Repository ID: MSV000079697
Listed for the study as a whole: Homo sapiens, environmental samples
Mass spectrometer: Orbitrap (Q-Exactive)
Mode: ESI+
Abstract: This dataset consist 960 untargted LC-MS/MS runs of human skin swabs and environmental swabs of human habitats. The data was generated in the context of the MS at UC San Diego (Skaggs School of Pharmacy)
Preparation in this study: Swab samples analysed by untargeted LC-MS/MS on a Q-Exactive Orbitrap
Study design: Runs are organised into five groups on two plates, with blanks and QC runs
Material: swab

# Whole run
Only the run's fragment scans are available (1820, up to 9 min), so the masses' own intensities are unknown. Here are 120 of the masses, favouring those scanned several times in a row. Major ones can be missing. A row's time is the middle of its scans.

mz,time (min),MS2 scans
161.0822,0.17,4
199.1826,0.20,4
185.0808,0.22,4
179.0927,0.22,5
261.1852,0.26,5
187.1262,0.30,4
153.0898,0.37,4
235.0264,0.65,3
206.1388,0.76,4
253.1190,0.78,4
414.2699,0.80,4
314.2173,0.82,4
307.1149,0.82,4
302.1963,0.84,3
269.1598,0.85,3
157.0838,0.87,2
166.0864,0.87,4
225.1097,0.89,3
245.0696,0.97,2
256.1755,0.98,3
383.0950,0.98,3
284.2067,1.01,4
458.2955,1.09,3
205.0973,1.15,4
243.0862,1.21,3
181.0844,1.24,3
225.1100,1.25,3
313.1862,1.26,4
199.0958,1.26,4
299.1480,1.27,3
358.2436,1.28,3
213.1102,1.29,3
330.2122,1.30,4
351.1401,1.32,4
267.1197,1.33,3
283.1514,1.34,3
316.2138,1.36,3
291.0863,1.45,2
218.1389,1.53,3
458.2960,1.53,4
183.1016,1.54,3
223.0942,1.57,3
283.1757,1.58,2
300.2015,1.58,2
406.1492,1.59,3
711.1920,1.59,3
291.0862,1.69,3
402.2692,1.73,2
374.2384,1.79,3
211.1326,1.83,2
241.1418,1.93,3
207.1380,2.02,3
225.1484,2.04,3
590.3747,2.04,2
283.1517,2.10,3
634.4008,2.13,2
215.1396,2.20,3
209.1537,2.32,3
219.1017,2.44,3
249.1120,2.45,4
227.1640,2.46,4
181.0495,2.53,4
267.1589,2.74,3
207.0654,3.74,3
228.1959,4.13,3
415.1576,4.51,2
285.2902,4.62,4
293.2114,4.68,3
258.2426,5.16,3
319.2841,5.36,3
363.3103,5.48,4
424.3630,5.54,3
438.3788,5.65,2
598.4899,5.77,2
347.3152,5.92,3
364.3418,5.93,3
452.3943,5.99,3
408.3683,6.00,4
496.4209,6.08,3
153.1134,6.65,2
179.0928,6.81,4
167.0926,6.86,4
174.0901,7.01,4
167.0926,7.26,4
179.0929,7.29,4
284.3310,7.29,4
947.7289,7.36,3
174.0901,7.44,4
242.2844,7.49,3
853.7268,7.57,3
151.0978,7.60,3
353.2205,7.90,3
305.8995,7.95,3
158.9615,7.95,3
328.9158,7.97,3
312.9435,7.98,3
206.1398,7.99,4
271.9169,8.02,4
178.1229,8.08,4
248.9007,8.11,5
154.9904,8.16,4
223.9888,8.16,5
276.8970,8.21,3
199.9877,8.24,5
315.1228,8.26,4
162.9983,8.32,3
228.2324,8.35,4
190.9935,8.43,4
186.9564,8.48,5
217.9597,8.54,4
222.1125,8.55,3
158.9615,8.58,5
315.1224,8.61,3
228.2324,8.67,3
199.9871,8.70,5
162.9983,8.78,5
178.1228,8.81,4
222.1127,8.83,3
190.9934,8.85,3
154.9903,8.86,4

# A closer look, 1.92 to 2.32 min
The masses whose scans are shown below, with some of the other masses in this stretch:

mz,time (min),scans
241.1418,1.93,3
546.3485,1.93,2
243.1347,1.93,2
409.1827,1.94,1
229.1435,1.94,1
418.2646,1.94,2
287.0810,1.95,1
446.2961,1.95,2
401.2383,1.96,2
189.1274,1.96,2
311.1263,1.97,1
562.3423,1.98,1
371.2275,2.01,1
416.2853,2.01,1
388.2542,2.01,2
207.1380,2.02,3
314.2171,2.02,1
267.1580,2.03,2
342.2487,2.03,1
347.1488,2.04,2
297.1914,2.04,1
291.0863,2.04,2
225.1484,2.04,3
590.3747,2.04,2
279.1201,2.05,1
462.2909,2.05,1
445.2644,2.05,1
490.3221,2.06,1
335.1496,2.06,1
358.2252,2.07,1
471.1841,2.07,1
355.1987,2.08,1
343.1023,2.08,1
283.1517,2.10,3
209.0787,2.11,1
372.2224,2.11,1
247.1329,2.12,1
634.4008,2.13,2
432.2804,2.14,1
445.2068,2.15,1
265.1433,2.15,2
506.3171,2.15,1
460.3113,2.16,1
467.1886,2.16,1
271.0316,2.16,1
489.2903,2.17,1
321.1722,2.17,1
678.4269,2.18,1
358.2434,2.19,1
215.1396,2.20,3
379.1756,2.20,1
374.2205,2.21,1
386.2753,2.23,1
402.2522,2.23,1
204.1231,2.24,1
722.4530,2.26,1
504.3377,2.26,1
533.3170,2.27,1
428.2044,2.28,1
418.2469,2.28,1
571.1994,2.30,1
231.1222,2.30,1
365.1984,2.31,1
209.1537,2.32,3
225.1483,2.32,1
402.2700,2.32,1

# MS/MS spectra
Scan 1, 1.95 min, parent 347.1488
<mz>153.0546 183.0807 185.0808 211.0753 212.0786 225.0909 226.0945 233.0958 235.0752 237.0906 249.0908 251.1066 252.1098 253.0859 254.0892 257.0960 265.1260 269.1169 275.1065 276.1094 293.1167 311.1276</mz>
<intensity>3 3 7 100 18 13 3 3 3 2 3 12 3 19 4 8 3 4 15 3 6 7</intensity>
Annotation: [M+H]+ of C19H22O6; a weak lead is Oc1ccc2cc1-c1cc(ccc1O)CC(O)C(O)CC(O)C(O)C2 or something close to it. Estimated probability 0.51.
Chance of each structure for C19H22O6 [M+H]+:
  Oc1ccc2cc1-c1cc(ccc1O)CC(O)C(O)CC(O)C(O)C2: 0.35
  Oc1ccc2cc1-c1cc(ccc1O)CC(O)C(O)C(O)CC(O)C2: 0.11
  not listed: 0.54
Fragment ions:
  m/z 311.1276 C19H19O4+ loss of 2 H2O
  m/z 293.1167 C19H17O3+ loss of 3 H2O
  m/z 275.1065 C19H15O2+
  m/z 269.1169 C17H17O3+ loss of C2H6O3
  m/z 257.0960 C19H13O+
  m/z 253.0859 C16H13O3+
  m/z 251.1066 C17H15O2+
  m/z 225.0909 C15H13O2+
  m/z 211.0753 C14H11O2+
  m/z 185.0808 C9H13O4+

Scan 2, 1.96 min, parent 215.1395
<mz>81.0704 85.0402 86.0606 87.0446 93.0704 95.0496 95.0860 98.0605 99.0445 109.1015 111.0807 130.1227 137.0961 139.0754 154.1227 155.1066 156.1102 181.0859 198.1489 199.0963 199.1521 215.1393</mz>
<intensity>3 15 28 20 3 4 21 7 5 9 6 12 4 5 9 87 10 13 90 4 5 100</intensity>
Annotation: Best ion formula, uncertain: C10H19N2O3+. Estimated probability 0.79.
Fragment ions:
  m/z 215.1393 precursor
  m/z 155.1066 C9H15O2+ loss of CH4N2O
  m/z 154.1227 C9H16NO+ loss of CH3NO2
  m/z 139.0754 C8H11O2+ loss of C2H8N2O
  m/z 137.0961 C9H13O+ loss of CH6N2O2
  m/z 130.1227 C7H16NO+ loss of C3H3NO2
  m/z 111.0807 C7H11O+
  m/z 109.1015 C8H13+
  m/z 99.0445 C5H7O2+
  m/z 98.0605 C5H8NO+
  m/z 95.0860 C7H11+
  m/z 87.0446 C4H7O2+
  m/z 86.0606 C4H8NO+
  m/z 85.0402 C3H5N2O+

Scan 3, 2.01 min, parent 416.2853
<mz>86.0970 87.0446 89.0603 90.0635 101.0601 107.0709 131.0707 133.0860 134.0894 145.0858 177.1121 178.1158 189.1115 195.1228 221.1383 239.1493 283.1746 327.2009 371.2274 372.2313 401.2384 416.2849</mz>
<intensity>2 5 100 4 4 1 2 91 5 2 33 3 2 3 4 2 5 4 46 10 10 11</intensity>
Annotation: Ion C18H42NO9+, likely [M+NH4]+ of C18H38O9; structure open. Estimated probability 0.84. Class: Organooxygen compounds.
Chance of each structure for C18H38O9 [M+NH4]+:
  3,6,9,12,15,18,21,24-octaoxahexacosan-1-ol, CCOCCOCCOCCOCCOCCOCCOCCOCCO: 0.41
  not listed: 0.59
Fragment ions:
  m/z 416.2849 precursor
  m/z 371.2274 C16H35O9+ loss of C2H7N
  m/z 327.2009 C14H31O8+ loss of C4H11NO
  m/z 283.1746 C12H27O7+
  m/z 221.1383 C10H21O5+
  m/z 177.1121 C8H17O4+
  m/z 89.0603 C4H9O2+
  m/z 87.0446 C4H7O2+

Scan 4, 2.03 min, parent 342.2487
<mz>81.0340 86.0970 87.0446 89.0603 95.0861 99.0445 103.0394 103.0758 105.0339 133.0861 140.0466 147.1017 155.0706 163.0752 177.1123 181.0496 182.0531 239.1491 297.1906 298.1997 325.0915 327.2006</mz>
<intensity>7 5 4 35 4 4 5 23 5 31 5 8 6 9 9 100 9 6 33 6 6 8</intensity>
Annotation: Ion C15H36NO7+, likely [M+NH4]+ of C15H32O7; structure open. Estimated probability 0.76.
Fragment ions:
  m/z 297.1906 C13H29O7+ loss of C2H7N
  m/z 239.1491 C10H23O6+
  m/z 177.1123 C8H17O4+
  m/z 163.0752 C10H11O2+
  m/z 155.0706 C8H11O3+
  m/z 147.1017 C7H15O3+
  m/z 105.0339 C7H5O+
  m/z 103.0758 C5H11O2+
  m/z 103.0394 C4H7O3+
  m/z 95.0861 C7H11+
  m/z 89.0603 C4H9O2+
  m/z 87.0446 C4H7O2+
  m/z 81.0340 C5H5O+

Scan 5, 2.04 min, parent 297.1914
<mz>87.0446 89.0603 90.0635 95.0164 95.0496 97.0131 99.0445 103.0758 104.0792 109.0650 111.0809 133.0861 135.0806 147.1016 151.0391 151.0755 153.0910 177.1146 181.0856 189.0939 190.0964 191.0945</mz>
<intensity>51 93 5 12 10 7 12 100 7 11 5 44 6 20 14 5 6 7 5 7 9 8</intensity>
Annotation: [M+H]+ of C13H28O7; best candidate, uncertain: hexaethylene glycol monomethyl ether, COCCOCCOCCOCCOCCOCCO. Estimated probability 0.59.
Chance of each structure for C13H28O7 [M+H]+:
  hexaethylene glycol monomethyl ether, COCCOCCOCCOCCOCCOCCO: 0.59
  not listed: 0.41
Fragment ions:
  m/z 181.0856 C10H13O3+
  m/z 153.0910 C9H13O2+
  m/z 151.0755 C9H11O2+
  m/z 147.1016 C7H15O3+
  m/z 135.0806 C9H11O+
  m/z 111.0809 C7H11O+
  m/z 109.0650 C7H9O+
  m/z 103.0758 C5H11O2+
  m/z 99.0445 C5H7O2+
  m/z 95.0496 C6H7O+
  m/z 89.0603 C4H9O2+
  m/z 87.0446 C4H7O2+

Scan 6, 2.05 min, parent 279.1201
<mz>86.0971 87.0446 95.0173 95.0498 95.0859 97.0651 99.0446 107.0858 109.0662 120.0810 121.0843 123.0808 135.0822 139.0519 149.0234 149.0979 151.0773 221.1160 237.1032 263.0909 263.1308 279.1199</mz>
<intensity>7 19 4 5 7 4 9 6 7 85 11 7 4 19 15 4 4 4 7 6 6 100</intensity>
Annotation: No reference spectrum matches. No confident formula. Low-mass fragments fit 123.0808 C8H11O+, 120.0810 C8H10N+, 107.0858 C8H11+, 99.0446 C5H7O2+, 95.0859 C7H11+, 95.0498 C6H7O+, 87.0446 C4H7O2+, 86.0971 C5H12N+. Commonly read as 120.0810 (phenylalanine immonium), though other structures fit.

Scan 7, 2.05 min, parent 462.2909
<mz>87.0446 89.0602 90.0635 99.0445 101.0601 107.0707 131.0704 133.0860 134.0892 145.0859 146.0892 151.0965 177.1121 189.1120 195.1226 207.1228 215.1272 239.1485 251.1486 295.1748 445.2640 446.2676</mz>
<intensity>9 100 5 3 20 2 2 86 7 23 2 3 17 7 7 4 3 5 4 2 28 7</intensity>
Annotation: Ion C19H44NO11+, likely [M+NH4]+ of C19H40O11; structure open. Estimated probability 0.95.
Chance of each structure for C19H40O11 [M+NH4]+:
  OCCOCCOCCOCCOCCOCCOCCOCCOCC(O)CO (in silico): 0.08
  OCCOCCOCCOCCOCCOCCOCCOCCOCCOCO: 0.03
  not listed: 0.89
Fragment ions:
  m/z 445.2640 C19H41O11+ loss of NH3
  m/z 239.1485 C10H23O6+
  m/z 207.1228 C9H19O5+
  m/z 195.1226 C8H19O5+
  m/z 189.1120 C9H17O4+
  m/z 177.1121 C8H17O4+
  m/z 145.0859 C7H13O3+
  m/z 101.0601 C5H9O2+
  m/z 89.0602 C4H9O2+
  m/z 87.0446 C4H7O2+

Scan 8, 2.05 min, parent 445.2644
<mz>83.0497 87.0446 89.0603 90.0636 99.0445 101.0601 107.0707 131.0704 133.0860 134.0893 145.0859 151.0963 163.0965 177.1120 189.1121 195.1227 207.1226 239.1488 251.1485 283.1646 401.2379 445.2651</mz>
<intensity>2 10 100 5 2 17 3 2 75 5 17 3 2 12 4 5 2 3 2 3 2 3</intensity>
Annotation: Appears at about the same time as scan 7, and together they fit one molecule, C19H40O11, as [M+NH4]+ there and [M+H]+ here. That would make the ion C19H41O11+.
Fragment ions:
  m/z 445.2651 precursor
  m/z 195.1227 C8H19O5+
  m/z 177.1120 C8H17O4+
  m/z 145.0859 C7H13O3+
  m/z 101.0601 C5H9O2+
  m/z 89.0603 C4H9O2+
  m/z 87.0446 C4H7O2+

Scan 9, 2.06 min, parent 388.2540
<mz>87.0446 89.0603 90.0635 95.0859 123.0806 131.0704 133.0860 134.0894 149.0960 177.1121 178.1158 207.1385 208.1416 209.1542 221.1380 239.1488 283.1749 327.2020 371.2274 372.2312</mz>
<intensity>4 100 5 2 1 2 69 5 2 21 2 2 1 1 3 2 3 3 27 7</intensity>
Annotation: [M+NH4]+ of C16H34O9, probably Octaethylene glycol, OCCOCCOCCOCCOCCOCCOCCOCCO. Estimated probability 0.90.
Chance of each structure for C16H34O9 [M+NH4]+:
  Octaethylene glycol, OCCOCCOCCOCCOCCOCCOCCOCCO: 0.90
  not listed: 0.10
Fragment ions:
  m/z 371.2274 C16H35O9+ loss of NH3
  m/z 177.1121 C8H17O4+
  m/z 89.0603 C4H9O2+

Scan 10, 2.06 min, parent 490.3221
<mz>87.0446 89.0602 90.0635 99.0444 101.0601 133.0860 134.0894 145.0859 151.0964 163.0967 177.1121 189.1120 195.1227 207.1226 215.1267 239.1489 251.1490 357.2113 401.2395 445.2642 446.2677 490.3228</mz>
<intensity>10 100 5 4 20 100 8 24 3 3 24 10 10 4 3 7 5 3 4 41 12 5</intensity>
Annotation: Composition C21H48NO11+; not identified further. Estimated probability 0.94.
Fragment ions:
  m/z 490.3228 precursor
  m/z 445.2642 C19H41O11+ loss of C2H7N
  m/z 401.2395 C17H37O10+ loss of C4H11NO
  m/z 251.1490 C11H23O6+
  m/z 239.1489 C10H23O6+
  m/z 207.1226 C9H19O5+
  m/z 195.1227 C8H19O5+
  m/z 189.1120 C9H17O4+
  m/z 177.1121 C8H17O4+
  m/z 145.0859 C7H13O3+
  m/z 101.0601 C5H9O2+
  m/z 89.0602 C4H9O2+
  m/z 87.0446 C4H7O2+

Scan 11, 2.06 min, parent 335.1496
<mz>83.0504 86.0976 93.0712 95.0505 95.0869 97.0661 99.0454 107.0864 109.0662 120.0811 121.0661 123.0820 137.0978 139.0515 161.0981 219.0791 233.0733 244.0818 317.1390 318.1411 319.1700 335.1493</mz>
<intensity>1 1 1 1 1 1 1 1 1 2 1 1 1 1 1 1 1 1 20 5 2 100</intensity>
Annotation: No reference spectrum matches. No confident formula. Precursor loses H2O to 317.1390. Low-mass fragments fit 120.0811 C8H10N+.

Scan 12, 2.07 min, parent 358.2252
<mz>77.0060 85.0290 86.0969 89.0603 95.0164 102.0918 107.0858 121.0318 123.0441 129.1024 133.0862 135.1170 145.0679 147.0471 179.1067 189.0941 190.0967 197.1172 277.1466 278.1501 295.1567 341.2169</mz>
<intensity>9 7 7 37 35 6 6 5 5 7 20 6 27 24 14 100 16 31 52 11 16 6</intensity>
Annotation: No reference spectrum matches. No confident formula. Low-mass fragments fit 135.1170 C10H15+, 129.1024 C6H13N2O+, 123.0441 C7H7O2+, 107.0858 C8H11+, 102.0918 C5H12NO+, 89.0603 C4H9O2+, 86.0969 C5H12N+, 85.0290 C4H5O2+. Commonly read as 89.0603 (polyethylene glycol unit), though other structures fit.

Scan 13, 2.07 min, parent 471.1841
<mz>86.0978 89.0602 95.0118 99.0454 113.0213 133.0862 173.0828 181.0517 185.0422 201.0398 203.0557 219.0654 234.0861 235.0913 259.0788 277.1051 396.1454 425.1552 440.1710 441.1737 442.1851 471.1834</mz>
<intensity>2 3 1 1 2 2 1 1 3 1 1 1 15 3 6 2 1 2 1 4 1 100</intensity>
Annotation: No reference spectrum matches. No confident formula. Precursor loses CH2O to 441.1737. Low-mass fragments fit 89.0602 C4H9O2+. Commonly read as 89.0602 (polyethylene glycol unit), though other structures fit.

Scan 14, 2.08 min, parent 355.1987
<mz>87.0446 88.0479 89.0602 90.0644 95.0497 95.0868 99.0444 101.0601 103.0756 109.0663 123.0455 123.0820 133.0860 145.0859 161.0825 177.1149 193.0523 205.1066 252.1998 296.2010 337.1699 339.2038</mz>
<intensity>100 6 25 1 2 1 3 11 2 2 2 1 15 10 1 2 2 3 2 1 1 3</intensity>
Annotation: Best ion formula, uncertain: C16H27N4O5+. Estimated probability 0.51.
Fragment ions:
  m/z 145.0859 C7H13O3+
  m/z 101.0601 C5H9O2+
  m/z 89.0602 C4H9O2+
  m/z 87.0446 C4H7O2+

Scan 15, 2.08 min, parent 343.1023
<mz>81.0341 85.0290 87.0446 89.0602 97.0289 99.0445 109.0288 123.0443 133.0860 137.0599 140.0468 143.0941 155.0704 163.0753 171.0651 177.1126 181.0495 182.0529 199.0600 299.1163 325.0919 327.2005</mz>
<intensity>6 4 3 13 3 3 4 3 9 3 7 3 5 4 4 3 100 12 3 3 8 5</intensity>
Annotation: [M+H-H2O]+ of C15H20O10; a weak lead is COc1cc(C(=O)OCC2OC(O)C(O)C(O)C2O)cc(OC)c1O or something close to it. Estimated probability 0.51.
Chance of each structure for C15H20O10 [M+H-H2O]+:
  COc1cc(C(=O)OCC2OC(O)C(O)C(O)C2O)cc(OC)c1O: 0.38
  Benzoic acid + 1O, 2MeO, O-Hex, COc1cc(C(=O)OC2OC(CO)C(O)C(O)C2O)cc(OC)c1O: 0.09
  not listed: 0.53
Fragment ions:
  m/z 325.0919 C15H17O8+ loss of H2O
  m/z 181.0495 C9H9O4+
  m/z 155.0704 C8H11O3+
  m/z 89.0602 C4H9O2+
  m/z 81.0341 C5H5O+

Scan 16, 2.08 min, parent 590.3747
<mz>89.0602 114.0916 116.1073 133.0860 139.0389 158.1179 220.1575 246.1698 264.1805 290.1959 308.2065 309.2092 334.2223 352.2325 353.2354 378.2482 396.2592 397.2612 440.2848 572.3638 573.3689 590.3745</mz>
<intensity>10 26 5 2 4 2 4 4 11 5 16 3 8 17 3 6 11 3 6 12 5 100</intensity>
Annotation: Ion C26H56NO13+, likely [M+H]+ of C26H55NO13; structure open. Estimated probability 0.94.
Fragment ions:
  m/z 590.3745 precursor
  m/z 572.3638 C26H54NO12+ loss of H2O
  m/z 440.2848 C20H42NO9+
  m/z 396.2592 C18H38NO8+
  m/z 352.2325 C16H34NO7+
  m/z 308.2065 C14H30NO6+
  m/z 290.1959 C14H28NO5+
  m/z 264.1805 C12H26NO5+
  m/z 246.1698 C12H24NO4+
  m/z 158.1179 C8H16NO2+
  m/z 139.0389 C7H7O3+
  m/z 116.1073 C6H14NO+
  m/z 114.0916 C6H12NO+
  m/z 89.0602 C4H9O2+

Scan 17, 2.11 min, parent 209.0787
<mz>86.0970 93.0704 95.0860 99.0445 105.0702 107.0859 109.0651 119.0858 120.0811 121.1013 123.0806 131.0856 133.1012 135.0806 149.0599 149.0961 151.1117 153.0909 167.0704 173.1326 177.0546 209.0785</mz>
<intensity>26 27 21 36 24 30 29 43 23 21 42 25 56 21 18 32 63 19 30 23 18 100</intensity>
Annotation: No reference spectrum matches. No confident formula. Low-mass fragments fit 123.0806 C8H11O+, 109.0651 C7H9O+, 107.0859 C8H11+, 99.0445 C5H7O2+, 95.0860 C7H11+, 93.0704 C7H9+.

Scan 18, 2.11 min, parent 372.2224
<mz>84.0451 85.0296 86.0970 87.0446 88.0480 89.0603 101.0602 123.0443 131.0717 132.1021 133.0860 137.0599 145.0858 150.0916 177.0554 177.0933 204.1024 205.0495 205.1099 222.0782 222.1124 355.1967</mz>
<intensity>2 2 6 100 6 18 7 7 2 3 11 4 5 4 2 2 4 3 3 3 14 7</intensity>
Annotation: Ion C15H34NO9+, likely [M+NH4]+ of C15H30O9; structure open. Estimated probability 0.87. Class: Carboxylic acids and derivatives. A better scan would help confirm this.
Chance of each structure for C15H30O9 [M+NH4]+:
  O=C(O)CCOCCOCCOCCOCCOCCOCCO: 0.35
  COC(=O)COCCOCCOCCOCCOCCOCCO: 0.07
  not listed: 0.58
Fragment ions:
  m/z 355.1967 C15H31O9+ loss of NH3
  m/z 145.0858 C7H13O3+
  m/z 123.0443 C7H7O2+
  m/z 101.0602 C5H9O2+
  m/z 89.0603 C4H9O2+
  m/z 87.0446 C4H7O2+

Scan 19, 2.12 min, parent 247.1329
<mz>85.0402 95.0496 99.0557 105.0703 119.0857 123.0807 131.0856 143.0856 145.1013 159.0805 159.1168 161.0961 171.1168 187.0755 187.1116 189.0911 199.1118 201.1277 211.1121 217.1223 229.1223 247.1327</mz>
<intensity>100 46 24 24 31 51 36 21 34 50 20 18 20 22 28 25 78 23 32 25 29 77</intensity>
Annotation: Composition C15H19O3+; not identified further. Estimated probability 1.00.
Fragment ions:
  m/z 247.1327 precursor
  m/z 229.1223 C15H17O2+ loss of H2O
  m/z 217.1223 C14H17O2+ loss of CH2O
  m/z 211.1121 C15H15O+ loss of 2 H2O
  m/z 201.1277 C14H17O+ loss of CH2O2
  m/z 199.1118 C14H15O+ loss of CH4O2
  m/z 189.0911 C12H13O2+ loss of C3H6O
  m/z 187.1116 C13H15O+ loss of C2H4O2
  m/z 187.0755 C12H11O2+ loss of C3H8O
  m/z 171.1168 C13H15+ loss of C2H4O3
  m/z 161.0961 C11H13O+ loss of C4H6O2
  m/z 159.1168 C12H15+ loss of C3H4O3
  m/z 159.0805 C11H11O+ loss of C4H8O2
  m/z 145.1013 C11H13+
  m/z 143.0856 C11H11+
  m/z 131.0856 C10H11+
  m/z 123.0807 C8H11O+
  m/z 119.0857 C9H11+
  m/z 105.0703 C8H9+
  m/z 95.0496 C6H7O+

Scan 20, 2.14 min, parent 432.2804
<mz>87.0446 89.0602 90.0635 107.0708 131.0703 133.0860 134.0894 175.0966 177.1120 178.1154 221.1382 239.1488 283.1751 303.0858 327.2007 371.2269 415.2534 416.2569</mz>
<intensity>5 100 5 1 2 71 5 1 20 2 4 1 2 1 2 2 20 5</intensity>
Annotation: [M+NH4]+ of C18H38O10, probably Nonaethylene glycol, OCCOCCOCCOCCOCCOCCOCCOCCOCCO. Estimated probability 0.88.
Chance of each structure for C18H38O10 [M+NH4]+:
  Nonaethylene glycol, OCCOCCOCCOCCOCCOCCOCCOCCOCCO: 0.88
  not listed: 0.12
Fragment ions:
  m/z 415.2534 C18H39O10+ loss of NH3
  m/z 221.1382 C10H21O5+
  m/z 177.1120 C8H17O4+
  m/z 89.0602 C4H9O2+
  m/z 87.0446 C4H7O2+

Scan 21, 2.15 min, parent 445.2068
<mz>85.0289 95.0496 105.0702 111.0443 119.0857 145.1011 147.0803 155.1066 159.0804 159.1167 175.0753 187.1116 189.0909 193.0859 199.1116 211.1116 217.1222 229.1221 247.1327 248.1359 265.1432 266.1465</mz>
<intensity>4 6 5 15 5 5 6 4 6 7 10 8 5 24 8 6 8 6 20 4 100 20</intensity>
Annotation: Level 2: C21H32O10 | [M+H]+ | CC(C=CC1(O)C2(C)COC1(C)CC(OC1OC(CO)C(O)C(O)C1O)C2)=CC(=O)O A positional isomer or stereoisomer could give the same spectrum. Compound class: Lipids and lipid-like molecules / Prenol lipids.
Fragment ions:
  m/z 265.1432 C15H21O4+
  m/z 247.1327 C15H19O3+
  m/z 229.1221 C15H17O2+
  m/z 217.1222 C14H17O2+
  m/z 211.1116 C15H15O+
  m/z 199.1116 C14H15O+
  m/z 193.0859 C11H13O3+
  m/z 189.0909 C12H13O2+
  m/z 187.1116 C13H15O+
  m/z 175.0753 C11H11O2+
  m/z 159.1167 C12H15+
  m/z 159.0804 C11H11O+
  m/z 147.0803 C10H11O+
  m/z 145.1011 C11H13+
  m/z 119.0857 C9H11+
  m/z 111.0443 C6H7O2+
  m/z 105.0702 C8H9+
  m/z 95.0496 C6H7O+
  m/z 85.0289 C4H5O2+

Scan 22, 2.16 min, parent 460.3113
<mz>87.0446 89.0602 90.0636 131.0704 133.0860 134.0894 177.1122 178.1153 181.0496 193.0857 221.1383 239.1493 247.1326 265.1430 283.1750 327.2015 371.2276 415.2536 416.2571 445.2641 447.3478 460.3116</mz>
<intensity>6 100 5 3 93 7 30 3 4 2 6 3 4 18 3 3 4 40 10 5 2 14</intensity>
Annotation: [M+NH4]+ of C20H42O10; best candidate, uncertain: PEG-10EO, CCOCCOCCOCCOCCOCCOCCOCCOCCOCCO. Estimated probability 0.54. Class: Organooxygen compounds.
Chance of each structure for C20H42O10 [M+NH4]+:
  PEG-10EO, CCOCCOCCOCCOCCOCCOCCOCCOCCOCCO: 0.54
  not listed: 0.46
Fragment ions:
  m/z 460.3116 precursor
  m/z 415.2536 C18H39O10+ loss of C2H7N
  m/z 247.1326 C15H19O3+
  m/z 221.1383 C10H21O5+
  m/z 181.0496 C9H9O4+
  m/z 177.1122 C8H17O4+
  m/z 89.0602 C4H9O2+
  m/z 87.0446 C4H7O2+

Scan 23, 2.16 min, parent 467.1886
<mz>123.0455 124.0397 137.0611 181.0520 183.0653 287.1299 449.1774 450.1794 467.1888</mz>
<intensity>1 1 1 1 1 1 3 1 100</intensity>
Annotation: Elutes with scan 21, and together they fit one molecule, C21H32O10, as [M+H]+ there and [M+Na]+ here. That would make the ion C21H32NaO10+.

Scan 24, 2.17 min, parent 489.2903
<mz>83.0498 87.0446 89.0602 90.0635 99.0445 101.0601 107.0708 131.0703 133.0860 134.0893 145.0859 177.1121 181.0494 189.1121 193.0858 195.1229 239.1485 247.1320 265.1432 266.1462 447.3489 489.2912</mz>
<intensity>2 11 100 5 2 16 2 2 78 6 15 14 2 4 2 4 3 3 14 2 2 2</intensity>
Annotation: Composition C21H45O12+; not identified further. Estimated probability 0.97.
Fragment ions:
  m/z 489.2912 precursor
  m/z 265.1432 C15H21O4+
  m/z 177.1121 C8H17O4+
  m/z 145.0859 C7H13O3+
  m/z 101.0601 C5H9O2+
  m/z 89.0602 C4H9O2+
  m/z 87.0446 C4H7O2+

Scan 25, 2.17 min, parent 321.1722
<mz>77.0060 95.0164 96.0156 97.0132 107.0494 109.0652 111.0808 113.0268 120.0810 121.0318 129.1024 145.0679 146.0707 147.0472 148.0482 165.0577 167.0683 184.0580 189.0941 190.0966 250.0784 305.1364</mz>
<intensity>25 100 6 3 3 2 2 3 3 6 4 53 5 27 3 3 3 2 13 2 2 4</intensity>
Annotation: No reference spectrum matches. Tentative formulas, best first: C15H29O5S+ 0.11.

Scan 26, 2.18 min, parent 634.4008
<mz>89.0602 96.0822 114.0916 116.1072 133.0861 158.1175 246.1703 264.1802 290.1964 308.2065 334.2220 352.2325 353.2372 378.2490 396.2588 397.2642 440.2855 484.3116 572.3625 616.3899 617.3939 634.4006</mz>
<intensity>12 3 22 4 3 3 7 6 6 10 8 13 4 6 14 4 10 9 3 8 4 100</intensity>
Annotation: Best ion formula, uncertain: C28H60NO14+. Estimated probability 0.67.
Fragment ions:
  m/z 634.4006 precursor
  m/z 616.3899 C28H58NO13+ loss of H2O
  m/z 484.3116 C22H46NO10+
  m/z 440.2855 C20H42NO9+
  m/z 396.2588 C18H38NO8+
  m/z 352.2325 C16H34NO7+
  m/z 334.2220 C16H32NO6+
  m/z 308.2065 C14H30NO6+
  m/z 290.1964 C14H28NO5+
  m/z 264.1802 C12H26NO5+
  m/z 246.1703 C12H24NO4+
  m/z 158.1175 C8H16NO2+
  m/z 116.1072 C6H14NO+
  m/z 114.0916 C6H12NO+
  m/z 89.0602 C4H9O2+

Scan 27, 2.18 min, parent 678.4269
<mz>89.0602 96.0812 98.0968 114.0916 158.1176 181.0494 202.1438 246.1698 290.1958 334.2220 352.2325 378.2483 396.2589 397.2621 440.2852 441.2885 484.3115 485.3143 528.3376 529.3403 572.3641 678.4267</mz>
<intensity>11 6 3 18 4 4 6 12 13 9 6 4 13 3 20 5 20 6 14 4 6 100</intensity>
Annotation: Best ion formula, uncertain: C30H64NO15+. Estimated probability 0.52.
Chance of each structure for C30H63NO15 [M+H]+:
  OCCOCCOCCOCCOCCN(CCOCCOCCOCCOCCO)CCOCCOCCOCCOCCO (in silico): 0.09
  OCCOCCOCCOCCOCCOCCOCCNCCOCCOCCOCCOCCOCCOCCOCCO: 0.04
  not listed: 0.87
Fragment ions:
  m/z 678.4267 precursor
  m/z 572.3641 C26H54NO12+
  m/z 528.3376 C24H50NO11+
  m/z 484.3115 C22H46NO10+
  m/z 440.2852 C20H42NO9+
  m/z 396.2589 C18H38NO8+
  m/z 352.2325 C16H34NO7+
  m/z 334.2220 C16H32NO6+
  m/z 290.1958 C14H28NO5+
  m/z 246.1698 C12H24NO4+
  m/z 202.1438 C10H20NO3+
  m/z 181.0494 C9H9O4+
  m/z 158.1176 C8H16NO2+
  m/z 114.0916 C6H12NO+
  m/z 98.0968 C6H12N+
  m/z 96.0812 C6H10N+
  m/z 89.0602 C4H9O2+

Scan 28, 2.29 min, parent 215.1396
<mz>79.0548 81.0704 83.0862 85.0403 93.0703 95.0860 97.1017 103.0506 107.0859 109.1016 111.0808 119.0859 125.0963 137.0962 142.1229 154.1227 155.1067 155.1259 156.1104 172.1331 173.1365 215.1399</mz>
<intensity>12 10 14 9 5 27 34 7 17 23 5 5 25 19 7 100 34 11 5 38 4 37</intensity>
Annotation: Ion C10H19N2O3+, likely [M+H]+ of C10H18N2O3; structure open. Estimated probability 0.75.
Chance of each structure for C10H18N2O3 [M+H]+:
  Dethiobiotin, CC1NC(=O)NC1CCCCCC(=O)O: 0.35
  not listed: 0.65
Fragment ions:
  m/z 215.1399 precursor
  m/z 172.1331 C9H18NO2+ loss of HNCO
  m/z 155.1067 C9H15O2+ loss of CH4N2O
  m/z 154.1227 C9H16NO+ loss of CH3NO2
  m/z 142.1229 C8H16NO+ loss of C2H3NO2
  m/z 137.0962 C9H13O+ loss of CH6N2O2
  m/z 125.0963 C8H13O+ loss of C2H6N2O2
  m/z 119.0859 C9H11+
  m/z 111.0808 C7H11O+
  m/z 109.1016 C8H13+
  m/z 107.0859 C8H11+
  m/z 103.0506 C3H7N2O2+
  m/z 97.1017 C7H13+
  m/z 95.0860 C7H11+
  m/z 93.0703 C7H9+
  m/z 85.0403 C3H5N2O+
  m/z 83.0862 C6H11+
  m/z 81.0704 C6H9+
  m/z 79.0548 C6H7+

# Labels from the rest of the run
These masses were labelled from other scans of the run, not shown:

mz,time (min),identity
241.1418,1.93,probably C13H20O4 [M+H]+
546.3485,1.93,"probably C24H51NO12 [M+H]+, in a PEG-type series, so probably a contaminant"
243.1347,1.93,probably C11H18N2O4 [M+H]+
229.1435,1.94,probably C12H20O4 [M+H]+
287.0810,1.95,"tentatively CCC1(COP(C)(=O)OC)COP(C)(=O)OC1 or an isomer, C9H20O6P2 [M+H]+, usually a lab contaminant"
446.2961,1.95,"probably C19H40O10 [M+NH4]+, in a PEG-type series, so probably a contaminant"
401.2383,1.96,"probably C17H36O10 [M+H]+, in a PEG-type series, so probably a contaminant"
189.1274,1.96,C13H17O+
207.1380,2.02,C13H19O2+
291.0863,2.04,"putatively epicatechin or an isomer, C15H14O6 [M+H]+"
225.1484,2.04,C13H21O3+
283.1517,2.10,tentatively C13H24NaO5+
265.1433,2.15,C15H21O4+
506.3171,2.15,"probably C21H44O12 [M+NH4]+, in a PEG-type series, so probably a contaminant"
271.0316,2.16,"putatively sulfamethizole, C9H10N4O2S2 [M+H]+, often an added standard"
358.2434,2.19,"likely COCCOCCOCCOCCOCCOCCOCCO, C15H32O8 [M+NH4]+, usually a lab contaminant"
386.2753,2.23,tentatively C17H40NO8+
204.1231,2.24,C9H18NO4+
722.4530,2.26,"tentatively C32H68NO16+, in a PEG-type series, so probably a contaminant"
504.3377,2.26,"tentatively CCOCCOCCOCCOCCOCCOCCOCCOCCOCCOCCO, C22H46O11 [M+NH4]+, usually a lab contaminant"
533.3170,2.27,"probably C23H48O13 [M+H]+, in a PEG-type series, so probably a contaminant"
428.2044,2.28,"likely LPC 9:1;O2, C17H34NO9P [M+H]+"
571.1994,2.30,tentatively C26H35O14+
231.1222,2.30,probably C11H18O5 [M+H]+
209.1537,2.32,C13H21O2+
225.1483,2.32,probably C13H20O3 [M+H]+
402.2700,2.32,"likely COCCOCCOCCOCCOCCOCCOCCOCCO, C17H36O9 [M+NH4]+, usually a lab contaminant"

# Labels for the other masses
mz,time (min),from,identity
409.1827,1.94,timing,"probably [M+K]+ of the molecule that gives 388.2542 (likely Octaethylene glycol), usually a lab contaminant"
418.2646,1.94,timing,"probably [M+NH4]+ of the molecule that gives 401.2383 (C17H36O10), in a PEG-type series, so probably a contaminant"
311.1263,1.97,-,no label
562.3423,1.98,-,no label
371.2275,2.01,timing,"probably [M+H]+ of the molecule that gives 388.2542 (likely Octaethylene glycol), usually a lab contaminant"
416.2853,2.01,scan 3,"probably C18H38O9 [M+NH4]+, in a PEG-type series, so probably a contaminant"
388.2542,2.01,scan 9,"likely Octaethylene glycol, C16H34O9 [M+NH4]+, usually a lab contaminant"
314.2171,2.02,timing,"probably [M+NH4]+ of the molecule that gives 297.1914 (tentatively hexaethylene glycol monomethyl ether), usually a lab contaminant"
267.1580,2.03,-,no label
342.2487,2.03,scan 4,probably C15H32O7 [M+NH4]+
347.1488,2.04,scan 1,"tentatively Oc1ccc2cc1-c1cc(ccc1O)CC(O)C(O)CC(O)C(O)C2 or an isomer, C19H22O6 [M+H]+"
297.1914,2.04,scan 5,"tentatively hexaethylene glycol monomethyl ether, C13H28O7 [M+H]+, usually a lab contaminant"
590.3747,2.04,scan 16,"probably C26H55NO13 [M+H]+, in a PEG-type series, so probably a contaminant"
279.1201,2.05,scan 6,no label
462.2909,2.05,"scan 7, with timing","probably [M+NH4]+ of the molecule that gives 445.2644 (C19H40O11), in a PEG-type series, so probably a contaminant"
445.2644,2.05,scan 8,"probably C19H40O11 [M+H]+, in a PEG-type series, so probably a contaminant"
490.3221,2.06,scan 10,"C21H48NO11+, in a PEG-type series, so probably a contaminant"
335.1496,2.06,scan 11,no label
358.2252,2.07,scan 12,no label
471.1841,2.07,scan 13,no label
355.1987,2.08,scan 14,tentatively C16H27N4O5+
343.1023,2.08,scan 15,"tentatively COc1cc(C(=O)OCC2OC(O)C(O)C(O)C2O)cc(OC)c1O or an isomer, C15H20O10 [M+H-H2O]+"
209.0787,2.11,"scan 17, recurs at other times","no label (perhaps background, or a peak's tail)"
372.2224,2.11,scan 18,probably C15H30O9 [M+NH4]+
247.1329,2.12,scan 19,C15H19O3+
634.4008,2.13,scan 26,"tentatively C28H60NO14+, in a PEG-type series, so probably a contaminant"
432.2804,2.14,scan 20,"likely Nonaethylene glycol, C18H38O10 [M+NH4]+, usually a lab contaminant"
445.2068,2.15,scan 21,"putatively CC(C=CC1(O)C2(C)COC1(C)CC(OC1OC(CO)C(O)C(O)C1O)C2)=CC(=O)O or an isomer, C21H32O10 [M+H]+"
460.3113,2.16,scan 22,"tentatively PEG-10EO, C20H42O10 [M+NH4]+, usually a lab contaminant"
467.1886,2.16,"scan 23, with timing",probably [M+Na]+ of the molecule that gives 445.2068 (C21H32O10)
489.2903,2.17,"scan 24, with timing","probably [M+H]+ of the molecule that gives 506.3171 (C21H44O12), in a PEG-type series, so probably a contaminant"
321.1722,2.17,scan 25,no label
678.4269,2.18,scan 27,"tentatively C30H64NO15+, in a PEG-type series, so probably a contaminant"
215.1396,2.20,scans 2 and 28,probably C10H18N2O3 [M+H]+
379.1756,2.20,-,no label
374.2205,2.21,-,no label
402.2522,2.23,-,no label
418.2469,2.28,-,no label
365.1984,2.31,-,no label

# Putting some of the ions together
- At 1.96 min, 2 masses probably come from one molecule, C17H36O10, in a PEG-type series, so probably a contaminant: 401.2383 [M+H]+ and 418.2646 [M+NH4]+.
- At 2.01 min, 3 masses probably come from one molecule, likely Octaethylene glycol (C16H34O9), usually a lab contaminant: 388.2542 [M+NH4]+, 371.2275 [M+H]+ and 409.1827 [M+K]+.
- At 2.04 min, 2 masses probably come from one molecule, tentatively hexaethylene glycol monomethyl ether (C13H28O7), usually a lab contaminant: 297.1914 [M+H]+ and 314.2171 [M+NH4]+.
- At 2.05 min, 2 masses probably come from one molecule, C19H40O11, in a PEG-type series, so probably a contaminant: 445.2644 [M+H]+ and 462.2909 [M+NH4]+.
- At 2.15 min, 2 masses probably come from one molecule, putatively CC(C=CC1(O)C2(C)COC1(C)CC(OC1OC(CO)C(O)C(O)C1O)C2)=CC(=O)O or an isomer (C21H32O10): 445.2068 [M+H]+ and 467.1886 [M+Na]+.
- At 2.15 min, 2 masses probably come from one molecule, C21H44O12, in a PEG-type series, so probably a contaminant: 506.3171 [M+NH4]+ and 489.2903 [M+H]+.